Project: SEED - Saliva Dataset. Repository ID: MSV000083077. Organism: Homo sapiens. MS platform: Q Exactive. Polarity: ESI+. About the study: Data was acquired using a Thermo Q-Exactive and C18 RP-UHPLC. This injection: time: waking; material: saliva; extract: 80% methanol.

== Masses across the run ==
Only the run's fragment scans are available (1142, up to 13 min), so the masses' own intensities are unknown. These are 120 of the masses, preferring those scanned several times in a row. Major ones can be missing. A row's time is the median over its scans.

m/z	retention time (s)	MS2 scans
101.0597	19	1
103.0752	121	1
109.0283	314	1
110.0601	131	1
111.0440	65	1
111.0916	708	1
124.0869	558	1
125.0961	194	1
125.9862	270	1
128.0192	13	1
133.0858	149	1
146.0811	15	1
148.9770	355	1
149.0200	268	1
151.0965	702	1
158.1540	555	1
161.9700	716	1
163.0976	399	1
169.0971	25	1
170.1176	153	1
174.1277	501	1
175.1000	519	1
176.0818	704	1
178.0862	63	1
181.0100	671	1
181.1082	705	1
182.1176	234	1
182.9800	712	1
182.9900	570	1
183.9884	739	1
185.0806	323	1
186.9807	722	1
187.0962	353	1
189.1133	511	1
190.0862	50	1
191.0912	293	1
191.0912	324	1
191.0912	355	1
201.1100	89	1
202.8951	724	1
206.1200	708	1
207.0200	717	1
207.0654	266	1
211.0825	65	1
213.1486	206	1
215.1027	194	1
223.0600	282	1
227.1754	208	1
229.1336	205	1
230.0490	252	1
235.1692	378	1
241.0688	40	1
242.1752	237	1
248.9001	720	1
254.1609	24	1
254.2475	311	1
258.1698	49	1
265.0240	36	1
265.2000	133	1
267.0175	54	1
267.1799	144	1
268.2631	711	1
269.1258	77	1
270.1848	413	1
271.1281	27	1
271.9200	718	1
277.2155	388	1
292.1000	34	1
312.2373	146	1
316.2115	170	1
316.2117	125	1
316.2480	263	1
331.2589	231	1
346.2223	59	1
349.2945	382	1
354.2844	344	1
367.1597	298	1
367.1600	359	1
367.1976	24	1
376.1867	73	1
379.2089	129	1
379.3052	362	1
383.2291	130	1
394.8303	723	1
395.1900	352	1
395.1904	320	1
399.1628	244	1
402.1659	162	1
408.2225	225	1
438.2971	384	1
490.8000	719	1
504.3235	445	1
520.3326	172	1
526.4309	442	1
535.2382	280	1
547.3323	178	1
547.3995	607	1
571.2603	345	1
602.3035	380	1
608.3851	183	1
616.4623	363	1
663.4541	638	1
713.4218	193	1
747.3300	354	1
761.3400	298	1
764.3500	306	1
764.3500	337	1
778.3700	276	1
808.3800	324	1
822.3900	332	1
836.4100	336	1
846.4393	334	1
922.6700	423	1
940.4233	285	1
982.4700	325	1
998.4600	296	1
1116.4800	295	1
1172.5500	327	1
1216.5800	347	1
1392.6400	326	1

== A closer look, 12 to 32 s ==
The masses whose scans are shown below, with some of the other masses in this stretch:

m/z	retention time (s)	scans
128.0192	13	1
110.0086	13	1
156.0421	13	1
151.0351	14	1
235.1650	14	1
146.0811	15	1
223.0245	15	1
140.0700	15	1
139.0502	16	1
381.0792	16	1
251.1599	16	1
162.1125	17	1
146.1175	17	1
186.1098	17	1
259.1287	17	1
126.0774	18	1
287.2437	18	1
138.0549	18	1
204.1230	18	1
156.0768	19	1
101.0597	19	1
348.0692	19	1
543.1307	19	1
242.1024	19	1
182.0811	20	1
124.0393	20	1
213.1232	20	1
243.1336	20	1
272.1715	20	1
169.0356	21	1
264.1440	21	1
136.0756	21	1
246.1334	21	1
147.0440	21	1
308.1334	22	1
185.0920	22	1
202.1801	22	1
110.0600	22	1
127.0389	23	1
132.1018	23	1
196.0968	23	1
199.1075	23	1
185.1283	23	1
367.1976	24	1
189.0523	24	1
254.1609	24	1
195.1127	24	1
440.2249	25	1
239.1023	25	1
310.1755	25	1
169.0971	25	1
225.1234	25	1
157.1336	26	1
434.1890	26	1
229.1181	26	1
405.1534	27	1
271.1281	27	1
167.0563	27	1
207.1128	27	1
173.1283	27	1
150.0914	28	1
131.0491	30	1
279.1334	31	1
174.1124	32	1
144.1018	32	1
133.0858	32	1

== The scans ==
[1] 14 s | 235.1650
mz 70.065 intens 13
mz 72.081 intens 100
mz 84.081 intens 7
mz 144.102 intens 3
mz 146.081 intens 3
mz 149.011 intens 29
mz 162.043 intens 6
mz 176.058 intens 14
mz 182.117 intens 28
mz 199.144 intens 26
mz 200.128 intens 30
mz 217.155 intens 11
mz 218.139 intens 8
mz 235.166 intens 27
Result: C10H23N2O4+; most likely C10H22N2O4 as [M+H]+. No structure assigned. Likely class: Organooxygen compounds.
Assigned peaks:
- 235.166 C10H23N2O4+ precursor
- 218.139 C10H20NO4+ loss of NH3
- 217.155 C10H21N2O3+ loss of H2O
- 200.128 C10H18NO3+ loss of H2O + NH3
- 199.144 C10H19N2O2+ loss of 2 H2O
- 182.117 C10H16NO2+ loss of 2 H2O + NH3
- 84.081 C5H10N+ loss of C5H13NO4
- 72.081 C4H10N+ loss of C6H13NO4
- 70.065 C4H8N+ loss of C6H15NO4
Chance of each structure for C10H22N2O4 [M+H]+:
- CC(O)C(O)C(O)C(=O)CNCCCCN (in silico) 0.06
- CC1OC(O)C(NCCCCN)C(O)C1O (in silico) 0.06
- CC1OC(NCCCCN)C(O)C(O)C1O (in silico) 0.03
- other 0.85

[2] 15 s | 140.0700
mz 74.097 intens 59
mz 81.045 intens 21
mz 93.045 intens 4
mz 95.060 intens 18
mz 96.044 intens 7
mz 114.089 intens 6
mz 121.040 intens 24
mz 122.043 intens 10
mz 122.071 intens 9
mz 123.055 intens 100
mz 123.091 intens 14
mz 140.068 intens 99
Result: Fragments with one fitting formula: 96.044 C5H6NO+, 95.060 C5H7N2+, 81.045 C4H5N2+, 74.097 C4H12N+. No confident formula. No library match.

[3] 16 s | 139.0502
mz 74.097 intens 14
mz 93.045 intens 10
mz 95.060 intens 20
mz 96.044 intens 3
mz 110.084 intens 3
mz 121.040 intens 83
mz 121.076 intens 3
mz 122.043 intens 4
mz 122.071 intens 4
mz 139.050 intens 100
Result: Putatively Urocanic acid (C6H6N2O2, [M+H]+): O=C(O)C=Cc1c[nH]cn1. Class: Organoheterocyclic compounds / Azoles.
Assigned peaks:
- 139.050 C6H7N2O2+ precursor
- 121.040 C6H5N2O+ loss of H2O
- 95.060 C5H7N2+ loss of CO2
- 93.045 C5H5N2+ loss of CH2O2

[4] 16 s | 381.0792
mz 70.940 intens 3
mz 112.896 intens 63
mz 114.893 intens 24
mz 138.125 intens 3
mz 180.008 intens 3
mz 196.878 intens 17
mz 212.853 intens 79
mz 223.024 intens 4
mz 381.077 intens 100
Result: Reads as inorganic or metal-containing ion.

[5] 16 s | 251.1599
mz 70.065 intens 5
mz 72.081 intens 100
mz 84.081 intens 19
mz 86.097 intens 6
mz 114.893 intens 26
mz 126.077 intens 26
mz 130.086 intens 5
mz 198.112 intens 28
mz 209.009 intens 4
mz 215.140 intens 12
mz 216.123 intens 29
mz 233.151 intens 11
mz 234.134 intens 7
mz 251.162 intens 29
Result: C10H23N2O5+; most likely C10H22N2O5 as [M+H]+. No structure assigned. Likely class: Organooxygen compounds.
Assigned peaks:
- 251.162 C10H23N2O5+ precursor
- 234.134 C10H20NO5+ loss of NH3
- 216.123 C10H18NO4+ loss of H2O + NH3
- 198.112 C10H16NO3+ loss of 2 H2O + NH3
- 130.086 C6H12NO2+ loss of C4H11NO3
- 86.097 C5H12N+ loss of C5H11NO5
- 84.081 C5H10N+ loss of C5H13NO5
- 72.081 C4H10N+ loss of C6H13NO5
- 70.065 C4H8N+ loss of C6H15NO5
Chance of each structure for C10H22N2O5 [M+H]+:
- NCCCCNCC(=O)C(O)C(O)C(O)CO (in silico) 0.08
- NCCCCNCC1(O)OCC(O)C(O)C1O (in silico) 0.05
- NCCCCNCC1(O)OC(CO)C(O)C1O (in silico) 0.04
- other 0.83

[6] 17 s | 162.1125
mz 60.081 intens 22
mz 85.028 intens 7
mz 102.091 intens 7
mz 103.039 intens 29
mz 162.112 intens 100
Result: Composition C7H16NO3+; not identified further.
Assigned peaks:
- 162.112 C7H16NO3+ precursor
- 103.039 C4H7O3+ loss of C3H9N
- 102.091 C5H12NO+ loss of C2H4O2
- 85.028 C4H5O2+
- 60.081 C3H10N+ loss of C4H6O3

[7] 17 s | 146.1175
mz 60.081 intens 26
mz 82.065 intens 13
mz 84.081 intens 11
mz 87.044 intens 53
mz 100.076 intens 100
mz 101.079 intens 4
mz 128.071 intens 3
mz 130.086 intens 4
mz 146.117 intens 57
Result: Composition C7H16NO2+; not identified further.
Assigned peaks:
- 146.117 C7H16NO2+ precursor
- 130.086 C6H12NO2+ loss of CH4
- 100.076 C5H10NO+ loss of C2H6O
- 87.044 C4H7O2+ loss of C3H9N
- 84.081 C5H10N+ loss of C2H6O2
- 82.065 C5H8N+
- 60.081 C3H10N+ loss of C4H6O2

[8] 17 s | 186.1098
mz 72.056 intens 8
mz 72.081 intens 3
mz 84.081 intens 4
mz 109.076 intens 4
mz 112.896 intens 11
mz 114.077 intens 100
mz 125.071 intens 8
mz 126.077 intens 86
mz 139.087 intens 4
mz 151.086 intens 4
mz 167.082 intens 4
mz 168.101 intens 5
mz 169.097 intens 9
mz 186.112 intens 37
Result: Ion formula probably C7H17NNaO3+. Another ion of the same compound would help confirm this. Some main peaks are unassigned, so the spectrum may be mixed.

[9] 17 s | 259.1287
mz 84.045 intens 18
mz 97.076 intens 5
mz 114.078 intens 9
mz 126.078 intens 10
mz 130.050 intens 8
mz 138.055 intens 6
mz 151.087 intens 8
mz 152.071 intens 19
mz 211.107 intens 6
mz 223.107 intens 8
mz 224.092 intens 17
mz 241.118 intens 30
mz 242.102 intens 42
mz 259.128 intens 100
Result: C11H19N2O5+; most likely C11H18N2O5 as [M+H]+. No structure assigned.
Assigned peaks:
- 259.128 C11H19N2O5+ precursor
- 242.102 C11H16NO5+ loss of NH3
- 241.118 C11H17N2O4+ loss of H2O
- 224.092 C11H14NO4+ loss of H2O + NH3
- 223.107 C11H15N2O3+ loss of 2 H2O
- 211.107 C10H15N2O3+ loss of CH4O2
- 152.071 C8H10NO2+ loss of C3H9NO3
- 151.087 C8H11N2O+ loss of C3H8O4
- 138.055 C7H8NO2+ loss of C4H11NO3
- 130.050 C5H8NO3+ loss of C6H11NO2
- 97.076 C5H9N2+ loss of C6H10O5
- 84.045 C4H6NO+ loss of C7H13NO4

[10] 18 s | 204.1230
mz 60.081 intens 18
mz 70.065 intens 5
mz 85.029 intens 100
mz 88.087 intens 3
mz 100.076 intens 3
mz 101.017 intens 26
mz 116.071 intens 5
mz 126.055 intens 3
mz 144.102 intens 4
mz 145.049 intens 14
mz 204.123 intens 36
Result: Composition C9H18NO4+; not identified further.
Assigned peaks:
- 204.123 C9H18NO4+ precursor
- 145.049 C6H9O4+ loss of C3H9N
- 116.071 C5H10NO2+ loss of C4H8O2
- 85.029 C4H5O2+ loss of C5H13NO2
- 70.065 C4H8N+ loss of C5H10O4
- 60.081 C3H10N+ loss of C6H8O4

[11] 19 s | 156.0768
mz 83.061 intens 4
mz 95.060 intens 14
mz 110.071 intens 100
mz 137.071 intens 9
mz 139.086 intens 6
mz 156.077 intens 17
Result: histidine, C6H9N3O2, [M+H]+, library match (level 2). SMILES NC(Cc1cnc[nH]1)C(=O)O. Class: Organic acids and derivatives > Carboxylic acids and derivatives.
Assigned peaks:
- 156.077 C6H10N3O2+ precursor
- 110.071 C5H8N3+ histidine immonium
- 95.060 C5H7N2+ loss of CH3NO2
- 83.061 C4H7N2+ loss of C2H3NO2

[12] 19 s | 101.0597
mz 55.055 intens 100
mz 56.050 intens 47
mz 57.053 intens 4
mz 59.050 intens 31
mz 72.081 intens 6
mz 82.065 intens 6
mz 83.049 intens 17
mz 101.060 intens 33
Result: C5H9O2+; most likely C5H8O2 as [M+H]+. No structure assigned.
Assigned peaks:
- 101.060 C5H9O2+ precursor
- 83.049 C5H7O+ loss of H2O
- 59.050 C3H7O+ loss of C2H2O
- 55.055 C4H7+ loss of CH2O2
Chance of each structure for C5H8O2 [M+H]+:
- 5-valerolactone, O=C1CCCCO1 0.25
- 4-pentenoic acid, C=CCCC(=O)O 0.05
- Gamma-Valerolactone, CC1CCC(=O)O1 0.05
- Glutaraldehyde, O=CCCCC=O 0.03
- other 0.62

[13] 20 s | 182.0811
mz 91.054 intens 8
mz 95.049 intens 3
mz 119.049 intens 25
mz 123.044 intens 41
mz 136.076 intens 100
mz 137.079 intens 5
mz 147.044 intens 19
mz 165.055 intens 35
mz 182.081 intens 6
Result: Putatively Tyrosine (C9H11NO3, [M+H]+): C(c1ccc(O)cc1)C(N)C(=O)O. Compound class: Organic acids and derivatives / Carboxylic acids and derivatives.
Assigned peaks:
- 182.081 C9H12NO3+ precursor
- 165.055 C9H9O3+ loss of NH3
- 147.044 C9H7O2+ loss of H2O + NH3
- 136.076 C8H10NO+ loss of CH2O2
- 123.044 C7H7O2+ loss of C2H5NO
- 119.049 C8H7O+ loss of CH5NO2
- 95.049 C6H7O+ loss of C3H5NO2
- 91.054 C7H7+ loss of C2H5NO3

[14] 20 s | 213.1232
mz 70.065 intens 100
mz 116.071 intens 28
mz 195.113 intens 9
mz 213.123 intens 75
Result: Composition C10H17N2O3+; not identified further. Likely class: Carboxylic acids and derivatives.
Assigned peaks:
- 213.123 C10H17N2O3+ precursor
- 195.113 C10H15N2O2+ loss of H2O
- 116.071 C5H10NO2+ loss of C5H7NO
- 70.065 C4H8N+ loss of C6H9NO3

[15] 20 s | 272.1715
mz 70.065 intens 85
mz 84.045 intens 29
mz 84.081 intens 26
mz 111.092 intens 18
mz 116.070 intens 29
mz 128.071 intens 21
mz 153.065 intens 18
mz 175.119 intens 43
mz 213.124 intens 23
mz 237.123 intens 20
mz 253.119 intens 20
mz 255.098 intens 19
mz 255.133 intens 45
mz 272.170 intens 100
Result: C11H22N5O3+; most likely C11H21N5O3 as [M+H]+. No structure assigned. Likely class: Carboxylic acids and derivatives.
Assigned peaks:
- 272.170 C11H22N5O3+ precursor
- 213.124 C10H17N2O3+ loss of CH5N3
- 175.119 C6H15N4O2+ loss of C5H7NO
- 153.065 C7H9N2O2+ loss of C4H13N3O
- 128.071 C6H10NO2+ loss of C5H12N4O
- 116.070 C5H10NO2+ loss of C6H12N4O
- 111.092 C6H11N2+ loss of C5H11N3O3
- 84.081 C5H10N+ loss of C6H12N4O3
- 84.045 C4H6NO+ loss of C7H16N4O2
- 70.065 C4H8N+
Chance of each structure for C11H21N5O3 [M+H]+:
- NC(N)=NCCCC(N)C(=O)N1CCCC1C(=O)O 0.21
- Prolylarginine, N=C(N)NCCCC(NC(=O)C1CCCN1)C(=O)O 0.16
- other 0.63

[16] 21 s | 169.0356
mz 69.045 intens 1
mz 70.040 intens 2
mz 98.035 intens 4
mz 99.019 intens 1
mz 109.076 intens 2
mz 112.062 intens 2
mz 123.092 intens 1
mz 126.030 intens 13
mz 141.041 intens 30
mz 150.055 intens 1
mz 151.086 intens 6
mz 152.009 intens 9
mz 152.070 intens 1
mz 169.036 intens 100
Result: C5H4N4O3, [M+H]+: Uric acid or an isomer (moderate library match). O=c1[nH]c(=O)c2[nH]c(=O)[nH]c2[nH]1. Compound class: Organoheterocyclic compounds > Imidazopyrimidines.
Assigned peaks:
- 169.036 C5H5N4O3+ precursor
- 141.041 C4H5N4O2+ loss of CO
- 126.030 C4H4N3O2+ loss of HNCO
- 99.019 C3H3N2O2+ loss of C2H2N2O
- 98.035 C3H4N3O+ loss of C2HNO2

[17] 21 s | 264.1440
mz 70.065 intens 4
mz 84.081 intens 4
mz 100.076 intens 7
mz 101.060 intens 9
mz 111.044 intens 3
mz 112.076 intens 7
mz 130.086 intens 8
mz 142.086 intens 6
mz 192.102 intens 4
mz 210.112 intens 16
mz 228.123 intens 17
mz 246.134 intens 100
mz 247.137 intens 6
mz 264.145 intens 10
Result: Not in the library, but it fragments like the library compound (CC(CO)NC(C=O)C(O)C(O)C(O)CO) offset by +26.0157 = +C2H2. 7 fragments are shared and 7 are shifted. So [M+H]+ of C11H21NO6. Probably C2H2 more (two carbons and a double bond); the site is not known. The scaffold is a hypothesis.
Assigned peaks:
- 264.145 C11H22NO6+ precursor
- 246.134 C11H20NO5+ loss of H2O
- 228.123 C11H18NO4+ loss of 2 H2O
- 210.112 C11H16NO3+ loss of 3 H2O
- 192.102 C11H14NO2+
- 142.086 C7H12NO2+ loss of C4H10O4
- 130.086 C6H12NO2+ loss of C5H10O4
- 112.076 C6H10NO+ loss of C5H12O5
- 111.044 C6H7O2+
- 100.076 C5H10NO+ loss of C6H12O5
- 84.081 C5H10N+ loss of C6H12O6

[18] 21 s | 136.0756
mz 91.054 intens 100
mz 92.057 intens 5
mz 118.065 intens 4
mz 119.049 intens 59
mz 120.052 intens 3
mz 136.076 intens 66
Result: Composition C8H10NO+; not identified further. May be an in-source fragment.
Assigned peaks:
- 136.076 C8H10NO+ precursor
- 119.049 C8H7O+ loss of NH3
- 91.054 C7H7+ loss of CH3NO

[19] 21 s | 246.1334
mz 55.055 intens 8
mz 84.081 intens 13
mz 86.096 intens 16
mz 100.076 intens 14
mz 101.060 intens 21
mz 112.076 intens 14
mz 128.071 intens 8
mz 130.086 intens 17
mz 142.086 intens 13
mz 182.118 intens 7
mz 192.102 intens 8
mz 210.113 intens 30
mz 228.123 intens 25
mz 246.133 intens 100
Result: Elutes with scan 17, and the two masses fit one molecule, C11H21NO6, as [M+H]+ there and [M+H-H2O]+ here. So this ion is probably C11H20NO5+.
Assigned peaks:
- 246.133 C11H20NO5+ precursor
- 228.123 C11H18NO4+ loss of H2O
- 210.113 C11H16NO3+ loss of 2 H2O
- 192.102 C11H14NO2+ loss of 3 H2O
- 182.118 C10H16NO2+ loss of CH2O2 + H2O
- 142.086 C7H12NO2+ loss of C4H8O3
- 130.086 C6H12NO2+ loss of C5H8O3
- 128.071 C6H10NO2+ loss of C5H10O3
- 112.076 C6H10NO+ loss of C5H10O4
- 101.060 C5H9O2+ loss of C6H11NO3
- 100.076 C5H10NO+ loss of C6H10O4
- 86.096 C5H12N+ loss of C6H8O5
- 84.081 C5H10N+ loss of C6H10O5
- 55.055 C4H7+ loss of C7H13NO5

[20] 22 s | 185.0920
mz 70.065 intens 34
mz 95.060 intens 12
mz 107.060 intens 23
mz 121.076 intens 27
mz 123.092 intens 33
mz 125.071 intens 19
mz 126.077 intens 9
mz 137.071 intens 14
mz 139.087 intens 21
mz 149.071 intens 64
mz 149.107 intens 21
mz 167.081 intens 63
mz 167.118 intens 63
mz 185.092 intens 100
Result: Composition C8H13N2O3+; not identified further.
Assigned peaks:
- 185.092 C8H13N2O3+ precursor
- 167.081 C8H11N2O2+ loss of H2O
- 149.071 C8H9N2O+ loss of 2 H2O
- 139.087 C7H11N2O+ loss of CH2O2
- 137.071 C7H9N2O+ loss of CH4O2
- 125.071 C6H9N2O+ loss of C2H4O2
- 123.092 C7H11N2+ loss of CH2O3
- 121.076 C7H9N2+ loss of CH2O2 + H2O
- 107.060 C6H7N2+ loss of C2H6O3
- 95.060 C5H7N2+ loss of C3H6O3
- 70.065 C4H8N+ loss of C4H5NO3

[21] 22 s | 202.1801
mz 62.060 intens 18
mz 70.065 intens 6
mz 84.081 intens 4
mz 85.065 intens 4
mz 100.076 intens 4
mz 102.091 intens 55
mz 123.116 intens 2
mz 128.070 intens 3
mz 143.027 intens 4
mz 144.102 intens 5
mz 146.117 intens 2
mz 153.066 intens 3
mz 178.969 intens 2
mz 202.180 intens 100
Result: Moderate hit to 4-Hydroxy-1-(2-hydroxyethyl)-2,2,6,6-tetramethylpiperidine, CC1(C)CC(O)CC(C)(C)N1CCO; C11H23NO2 as [M+H]+. The formula is firmer than the structure.
Assigned peaks:
- 202.180 C11H24NO2+ precursor
- 146.117 C7H16NO2+ loss of C4H8
- 123.116 C9H15+
- 102.091 C5H12NO+ loss of C6H12O
- 85.065 C5H9O+ loss of C6H15NO
- 84.081 C5H10N+ loss of C6H14O2
- 62.060 C2H8NO+ loss of C9H16O

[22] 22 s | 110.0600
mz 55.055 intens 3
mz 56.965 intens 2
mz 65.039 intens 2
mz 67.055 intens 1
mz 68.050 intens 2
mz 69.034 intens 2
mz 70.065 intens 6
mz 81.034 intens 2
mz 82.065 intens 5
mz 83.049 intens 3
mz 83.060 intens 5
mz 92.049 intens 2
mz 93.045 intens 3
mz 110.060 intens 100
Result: Composition C6H8NO+; not identified further.
Assigned peaks:
- 110.060 C6H8NO+ precursor
- 92.049 C6H6N+ loss of H2O
- 83.049 C5H7O+ loss of HCN
- 82.065 C5H8N+ loss of CO
- 81.034 C5H5O+ loss of CH3N
- 69.034 C4H5O+ loss of C2H3N
- 68.050 C4H6N+ loss of C2H2O
- 67.055 C5H7+ loss of HNCO
- 65.039 C5H5+ loss of CH3NO
- 55.055 C4H7+ loss of C2HNO

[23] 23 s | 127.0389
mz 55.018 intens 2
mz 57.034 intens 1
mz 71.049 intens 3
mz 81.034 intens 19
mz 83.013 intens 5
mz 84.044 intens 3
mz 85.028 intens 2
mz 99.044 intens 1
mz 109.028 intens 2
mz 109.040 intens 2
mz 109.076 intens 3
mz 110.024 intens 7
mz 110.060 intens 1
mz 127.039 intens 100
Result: Composition C6H7O3+; not identified further. Likely class: Pyrans.
Assigned peaks:
- 127.039 C6H7O3+ precursor
- 109.028 C6H5O2+ loss of H2O
- 99.044 C5H7O2+ loss of CO
- 85.028 C4H5O2+ loss of C2H2O
- 83.013 C4H3O2+ loss of C2H4O
- 81.034 C5H5O+ loss of CH2O2
- 71.049 C4H7O+ loss of C2O2
- 57.034 C3H5O+ loss of C3H2O2
- 55.018 C3H3O+ loss of C3H4O2

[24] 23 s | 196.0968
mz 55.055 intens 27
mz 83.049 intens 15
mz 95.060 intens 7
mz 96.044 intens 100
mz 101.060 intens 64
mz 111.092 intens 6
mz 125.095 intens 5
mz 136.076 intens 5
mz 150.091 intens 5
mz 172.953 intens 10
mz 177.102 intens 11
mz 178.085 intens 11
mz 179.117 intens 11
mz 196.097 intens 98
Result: Composition C10H14NO3+; not identified further.
Assigned peaks:
- 196.097 C10H14NO3+ precursor
- 178.085 C10H12NO2+ loss of H2O
- 150.091 C9H12NO+ loss of CH2O2
- 136.076 C8H10NO+ loss of C2H4O2
- 101.060 C5H9O2+ loss of C5H5NO
- 96.044 C5H6NO+ loss of C5H8O2
- 83.049 C5H7O+ loss of C5H7NO2
- 55.055 C4H7+ loss of C6H7NO3
Chance of each structure for C10H13NO3 [M+H]+:
- 5-(4-oxo-1-pyridinyl)pentanoic acid, O=C(O)CCCCn1ccc(=O)cc1 0.14
- O=C([O-])CCCC[n+]1cccc(O)c1 (in silico) 0.03
- other 0.83

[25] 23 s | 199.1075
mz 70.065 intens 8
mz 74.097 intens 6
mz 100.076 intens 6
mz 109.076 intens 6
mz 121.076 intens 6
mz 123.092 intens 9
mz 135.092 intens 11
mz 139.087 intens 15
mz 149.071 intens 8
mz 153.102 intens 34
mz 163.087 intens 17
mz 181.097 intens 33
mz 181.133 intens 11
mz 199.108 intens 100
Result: Composition C9H15N2O3+; not identified further.
Assigned peaks:
- 199.108 C9H15N2O3+ precursor
- 181.097 C9H13N2O2+ loss of H2O
- 163.087 C9H11N2O+ loss of 2 H2O
- 153.102 C8H13N2O+ loss of CH2O2
- 149.071 C8H9N2O+
- 139.087 C7H11N2O+ loss of C2H4O2
- 135.092 C8H11N2+ loss of CH2O2 + H2O
- 123.092 C7H11N2+ loss of C2H4O3
- 121.076 C7H9N2+ loss of C2H6O3
- 109.076 C6H9N2+ loss of C3H6O3
- 100.076 C5H10NO+ loss of C4H5NO2
- 74.097 C4H12N+ loss of C5H3NO3
- 70.065 C4H8N+ loss of C5H7NO3

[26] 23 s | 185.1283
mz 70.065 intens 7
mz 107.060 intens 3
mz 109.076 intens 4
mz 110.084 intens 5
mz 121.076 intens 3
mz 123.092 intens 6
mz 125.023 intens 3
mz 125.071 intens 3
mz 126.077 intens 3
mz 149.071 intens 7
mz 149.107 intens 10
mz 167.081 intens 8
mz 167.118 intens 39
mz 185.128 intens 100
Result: Composition C9H17N2O2+; not identified further.
Assigned peaks:
- 185.128 C9H17N2O2+ precursor
- 167.118 C9H15N2O+ loss of H2O
- 149.107 C9H13N2+ loss of 2 H2O
- 125.071 C6H9N2O+ loss of C3H8O
- 123.092 C7H11N2+ loss of C2H6O2
- 121.076 C7H9N2+
- 109.076 C6H9N2+ loss of C3H8O2
- 107.060 C6H7N2+
- 70.065 C4H8N+ loss of C5H9NO2

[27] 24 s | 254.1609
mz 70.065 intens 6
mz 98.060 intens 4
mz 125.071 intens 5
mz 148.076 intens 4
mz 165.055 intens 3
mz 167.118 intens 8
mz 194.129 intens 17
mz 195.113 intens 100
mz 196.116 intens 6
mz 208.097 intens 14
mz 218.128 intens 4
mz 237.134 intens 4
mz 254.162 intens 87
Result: Composition C11H20N5O2+; not identified further. Likely class: Carboxylic acids and derivatives.
Assigned peaks:
- 254.162 C11H20N5O2+ precursor
- 237.134 C11H17N4O2+ loss of NH3
- 195.113 C10H15N2O2+ loss of CH5N3
- 194.129 C10H16N3O+ loss of CH4N2O
- 167.118 C9H15N2O+ loss of C2H5N3O
- 125.071 C6H9N2O+ loss of C5H11N3O
- 70.065 C4H8N+ loss of C7H12N4O2

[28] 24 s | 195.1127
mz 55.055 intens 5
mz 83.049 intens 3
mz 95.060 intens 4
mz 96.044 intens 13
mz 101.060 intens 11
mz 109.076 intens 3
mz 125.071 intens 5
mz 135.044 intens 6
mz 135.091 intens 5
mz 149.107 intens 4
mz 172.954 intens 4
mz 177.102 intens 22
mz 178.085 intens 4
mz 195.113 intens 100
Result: Composition C10H15N2O2+; not identified further.
Assigned peaks:
- 195.113 C10H15N2O2+ precursor
- 178.085 C10H12NO2+ loss of NH3
- 177.102 C10H13N2O+ loss of H2O
- 149.107 C9H13N2+ loss of CH2O2
- 135.091 C8H11N2+ loss of C2H4O2
- 135.044 C8H7O2+ loss of C2H8N2
- 125.071 C6H9N2O+ loss of C4H6O
- 109.076 C6H9N2+ loss of C4H6O2
- 101.060 C5H9O2+ loss of C5H6N2
- 96.044 C5H6NO+ loss of C5H9NO
- 95.060 C5H7N2+ loss of C5H8O2
- 83.049 C5H7O+ loss of C5H8N2O
- 55.055 C4H7+ loss of C6H8N2O2

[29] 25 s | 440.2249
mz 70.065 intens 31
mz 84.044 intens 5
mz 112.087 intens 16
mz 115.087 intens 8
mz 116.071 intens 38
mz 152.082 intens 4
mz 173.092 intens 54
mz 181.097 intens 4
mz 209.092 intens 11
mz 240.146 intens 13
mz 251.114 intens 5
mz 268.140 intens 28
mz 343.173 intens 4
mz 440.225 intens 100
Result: C18H30N7O6+; most likely C18H29N7O6 as [M+H]+. No structure assigned. Likely class: Polypeptides.
Assigned peaks:
- 440.225 C18H30N7O6+ precursor
- 343.173 C13H23N6O5+ loss of C5H7NO
- 268.140 C11H18N5O3+ loss of C7H12N2O3
- 251.114 C11H15N4O3+ loss of C7H15N3O3
- 240.146 C10H18N5O2+
- 209.092 C10H13N2O3+
- 181.097 C9H13N2O2+
- 173.092 C7H13N2O3+
- 152.082 C7H10N3O+
- 116.071 C5H10NO2+
- 115.087 C5H11N2O+
- 112.087 C5H10N3+
- 84.044 C4H6NO+
- 70.065 C4H8N+
Chance of each structure for C18H29N7O6 [M+H]+:
- N=C(N)NCCCC(NC(=O)C1CCC(=O)N1)C(=O)NCC(=O)N1CCCC1C(=O)O (in silico) 0.21
- other 0.79

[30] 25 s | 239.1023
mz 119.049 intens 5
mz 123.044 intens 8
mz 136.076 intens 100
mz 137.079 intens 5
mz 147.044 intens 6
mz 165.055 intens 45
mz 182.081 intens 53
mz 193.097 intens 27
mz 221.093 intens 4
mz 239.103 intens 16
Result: C11H14N2O4, seen as [M+H]+. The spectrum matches Gly-Tyr, C(N)C(=O)NC(Cc1ccc(O)cc1)C(=O)O (MSI level 2). Belongs to Organic acids and derivatives > Carboxylic acids and derivatives.
Assigned peaks:
- 239.103 C11H15N2O4+ precursor
- 221.093 C11H13N2O3+ loss of H2O
- 193.097 C10H13N2O2+ loss of CH2O2
- 182.081 C9H12NO3+ loss of C2H3NO
- 165.055 C9H9O3+ loss of C2H6N2O
- 147.044 C9H7O2+ loss of C2H8N2O2
- 136.076 C8H10NO+ tyrosine immonium
- 123.044 C7H7O2+ loss of C4H8N2O2
- 119.049 C8H7O+ loss of C3H8N2O3

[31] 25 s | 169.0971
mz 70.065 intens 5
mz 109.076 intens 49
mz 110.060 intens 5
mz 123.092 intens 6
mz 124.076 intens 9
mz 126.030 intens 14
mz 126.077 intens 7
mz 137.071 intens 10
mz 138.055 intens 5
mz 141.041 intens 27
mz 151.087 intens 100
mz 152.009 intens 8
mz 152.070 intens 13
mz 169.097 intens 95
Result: Composition C8H13N2O2+; not identified further.
Assigned peaks:
- 169.097 C8H13N2O2+ precursor
- 152.070 C8H10NO2+ loss of NH3
- 151.087 C8H11N2O+ loss of H2O
- 138.055 C7H8NO2+ loss of CH5N
- 137.071 C7H9N2O+ loss of CH4O
- 124.076 C7H10NO+ loss of CH3NO
- 123.092 C7H11N2+ loss of CH2O2
- 110.060 C6H8NO+ loss of C2H5NO
- 109.076 C6H9N2+ loss of C2H4O2
- 70.065 C4H8N+ loss of C4H5NO2

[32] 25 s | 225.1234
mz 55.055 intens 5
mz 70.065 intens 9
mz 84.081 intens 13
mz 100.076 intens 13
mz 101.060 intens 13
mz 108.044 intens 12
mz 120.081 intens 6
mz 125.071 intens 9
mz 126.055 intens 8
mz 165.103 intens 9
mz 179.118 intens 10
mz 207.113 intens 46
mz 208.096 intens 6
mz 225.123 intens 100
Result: C11H17N2O3+; most likely C11H16N2O3 as [M+H]+. No structure assigned.
Assigned peaks:
- 225.123 C11H17N2O3+ precursor
- 208.096 C11H14NO3+ loss of NH3
- 207.113 C11H15N2O2+ loss of H2O
- 179.118 C10H15N2O+ loss of CH2O2
- 165.103 C9H13N2O+ loss of C2H4O2
- 126.055 C6H8NO2+ loss of C5H9NO
- 125.071 C6H9N2O+ loss of C5H8O2
- 120.081 C8H10N+ loss of C3H7NO3
- 108.044 C6H6NO+ loss of C5H11NO2
- 101.060 C5H9O2+ loss of C6H8N2O
- 100.076 C5H10NO+ loss of C6H7NO2
- 84.081 C5H10N+ loss of C6H7NO3
- 70.065 C4H8N+ loss of C7H9NO3
- 55.055 C4H7+ loss of C7H10N2O3

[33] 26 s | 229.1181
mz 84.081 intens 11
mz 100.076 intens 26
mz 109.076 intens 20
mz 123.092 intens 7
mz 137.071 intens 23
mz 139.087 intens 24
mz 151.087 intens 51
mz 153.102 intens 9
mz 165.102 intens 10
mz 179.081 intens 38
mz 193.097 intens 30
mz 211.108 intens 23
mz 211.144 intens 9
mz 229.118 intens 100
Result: C10H17N2O4+; most likely C10H16N2O4 as [M+H]+. No structure assigned. Likely class: Diazines.
Assigned peaks:
- 229.118 C10H17N2O4+ precursor
- 211.108 C10H15N2O3+ loss of H2O
- 193.097 C10H13N2O2+ loss of 2 H2O
- 179.081 C9H11N2O2+
- 165.102 C9H13N2O+ loss of CH2O2 + H2O
- 153.102 C8H13N2O+ loss of C2H4O3
- 151.087 C8H11N2O+ loss of C2H6O3
- 139.087 C7H11N2O+ loss of C3H6O3
- 137.071 C7H9N2O+ loss of C3H8O3
- 123.092 C7H11N2+ loss of C3H6O4
- 109.076 C6H9N2+ loss of C4H8O4
- 100.076 C5H10NO+ loss of C5H7NO3
- 84.081 C5H10N+ loss of C5H7NO4

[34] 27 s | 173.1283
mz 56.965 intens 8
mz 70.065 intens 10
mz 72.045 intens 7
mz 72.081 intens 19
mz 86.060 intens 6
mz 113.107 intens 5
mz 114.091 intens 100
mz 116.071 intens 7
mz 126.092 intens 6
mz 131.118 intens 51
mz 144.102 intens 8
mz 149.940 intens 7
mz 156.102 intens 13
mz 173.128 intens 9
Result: Composition C8H17N2O2+; not identified further. Likely class: Carboxylic acids and derivatives.
Assigned peaks:
- 173.128 C8H17N2O2+ precursor
- 156.102 C8H14NO2+ loss of NH3
- 144.102 C7H14NO2+ loss of CH3N
- 131.118 C6H15N2O+ loss of C2H2O
- 126.092 C7H12NO+ loss of CH5NO
- 116.071 C5H10NO2+ loss of C3H7N
- 114.091 C6H12NO+ loss of C2H5NO
- 113.107 C6H13N2+ loss of C2H4O2
- 86.060 C4H8NO+ loss of C4H9NO
- 72.081 C4H10N+ loss of C4H7NO2
- 72.045 C3H6NO+ loss of C5H11NO
- 70.065 C4H8N+ loss of C4H9NO2

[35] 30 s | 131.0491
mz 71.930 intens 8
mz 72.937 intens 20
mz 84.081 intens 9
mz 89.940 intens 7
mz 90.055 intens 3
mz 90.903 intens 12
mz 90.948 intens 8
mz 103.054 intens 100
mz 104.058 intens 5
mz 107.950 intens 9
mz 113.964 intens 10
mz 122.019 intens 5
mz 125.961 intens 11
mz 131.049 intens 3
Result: Composition C9H7O+; not identified further.
Assigned peaks:
- 131.049 C9H7O+ precursor
- 103.054 C8H7+ loss of CO
Chance of each structure for C9H8O2 [M+H-H2O]+:
- Cinnamic acid, O=C(O)C=Cc1ccccc1 0.14
- other 0.86

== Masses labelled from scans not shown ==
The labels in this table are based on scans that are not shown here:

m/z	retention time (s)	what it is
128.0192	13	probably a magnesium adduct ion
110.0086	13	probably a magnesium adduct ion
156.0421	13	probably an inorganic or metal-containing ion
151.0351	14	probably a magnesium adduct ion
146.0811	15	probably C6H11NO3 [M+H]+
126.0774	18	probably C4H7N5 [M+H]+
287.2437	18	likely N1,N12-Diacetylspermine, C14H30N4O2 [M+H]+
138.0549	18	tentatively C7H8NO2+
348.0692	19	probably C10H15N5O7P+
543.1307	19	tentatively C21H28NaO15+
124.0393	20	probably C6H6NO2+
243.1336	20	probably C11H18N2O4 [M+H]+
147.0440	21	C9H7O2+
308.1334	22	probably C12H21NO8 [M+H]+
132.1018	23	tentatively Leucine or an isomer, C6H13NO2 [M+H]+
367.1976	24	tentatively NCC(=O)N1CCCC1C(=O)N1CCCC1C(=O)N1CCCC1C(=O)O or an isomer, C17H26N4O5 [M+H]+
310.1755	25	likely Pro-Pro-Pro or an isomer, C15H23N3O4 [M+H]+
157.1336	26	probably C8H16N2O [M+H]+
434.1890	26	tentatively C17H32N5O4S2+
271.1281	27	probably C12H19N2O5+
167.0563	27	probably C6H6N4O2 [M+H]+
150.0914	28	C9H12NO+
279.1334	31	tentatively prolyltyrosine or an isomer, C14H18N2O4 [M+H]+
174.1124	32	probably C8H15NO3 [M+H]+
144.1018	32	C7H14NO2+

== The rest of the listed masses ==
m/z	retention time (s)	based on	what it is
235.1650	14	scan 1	probably C10H22N2O4 [M+H]+
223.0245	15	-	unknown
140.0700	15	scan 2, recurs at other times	unknown (perhaps background, or a peak's tail)
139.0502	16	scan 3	putatively Urocanic acid, C6H6N2O2 [M+H]+
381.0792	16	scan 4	probably an inorganic or metal-containing ion
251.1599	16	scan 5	probably C10H22N2O5 [M+H]+
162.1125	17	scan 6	C7H16NO3+
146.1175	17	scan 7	C7H16NO2+
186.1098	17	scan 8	tentatively C7H17NNaO3+ (the spectrum may be mixed)
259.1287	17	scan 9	probably C11H18N2O5 [M+H]+
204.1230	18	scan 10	C9H18NO4+
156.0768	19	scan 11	putatively histidine, C6H9N3O2 [M+H]+
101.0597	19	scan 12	probably C5H8O2 [M+H]+
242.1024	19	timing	probably [M+H-NH3]+ of the molecule that gives 259.1287 (C11H18N2O5)
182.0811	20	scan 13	putatively Tyrosine, C9H11NO3 [M+H]+
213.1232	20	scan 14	C10H17N2O3+
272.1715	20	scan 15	probably C11H21N5O3 [M+H]+
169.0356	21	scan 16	tentatively Uric acid or an isomer, C5H4N4O3 [M+H]+
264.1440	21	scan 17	probably C11H21NO6 [M+H]+
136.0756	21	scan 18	C8H10NO+
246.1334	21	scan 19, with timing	probably [M+H-H2O]+ of the molecule that gives 264.1440 (C11H21NO6)
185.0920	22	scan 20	C8H13N2O3+
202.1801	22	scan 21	tentatively 4-Hydroxy-1-(2-hydroxyethyl)-2,2,6,6-tetramethylpiperidine or an isomer, C11H23NO2 [M+H]+, usually a lab contaminant
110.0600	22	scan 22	C6H8NO+
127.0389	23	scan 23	C6H7O3+
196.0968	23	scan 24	C10H14NO3+
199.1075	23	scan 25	C9H15N2O3+
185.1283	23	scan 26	C9H17N2O2+
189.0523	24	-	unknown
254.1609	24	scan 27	C11H20N5O2+
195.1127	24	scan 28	C10H15N2O2+
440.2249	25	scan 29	probably C18H29N7O6 [M+H]+
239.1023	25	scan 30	putatively Gly-Tyr, C11H14N2O4 [M+H]+
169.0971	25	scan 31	C8H13N2O2+
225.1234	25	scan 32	probably C11H16N2O3 [M+H]+
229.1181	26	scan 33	probably C10H16N2O4 [M+H]+
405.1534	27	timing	probably [M+K]+ of the molecule that gives 367.1976 (tentatively NCC(=O)N1CCCC1C(=O)N1CCCC1C(=O)N1CCCC1C(=O)O or an isomer)
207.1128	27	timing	probably [M+H-H2O]+ of the molecule that gives 225.1234 (C11H16N2O3)
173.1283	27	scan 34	C8H17N2O2+
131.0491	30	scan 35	C9H7O+
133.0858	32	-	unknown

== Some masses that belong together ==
- At 17 s, 2 masses probably come from one molecule, C11H18N2O5: 259.1287 [M+H]+ and 242.1024 [M+H-NH3]+.
- At 21 s, 2 masses probably come from one molecule, C11H21NO6: 264.1440 [M+H]+ and 246.1334 [M+H-H2O]+.
- At 24 s, 2 masses probably come from one molecule, tentatively NCC(=O)N1CCCC1C(=O)N1CCCC1C(=O)N1CCCC1C(=O)O or an isomer (C17H26N4O5): 367.1976 [M+H]+ and 405.1534 [M+K]+.
- At 25 s, 2 masses probably come from one molecule, C11H16N2O3: 225.1234 [M+H]+ and 207.1128 [M+H-H2O]+.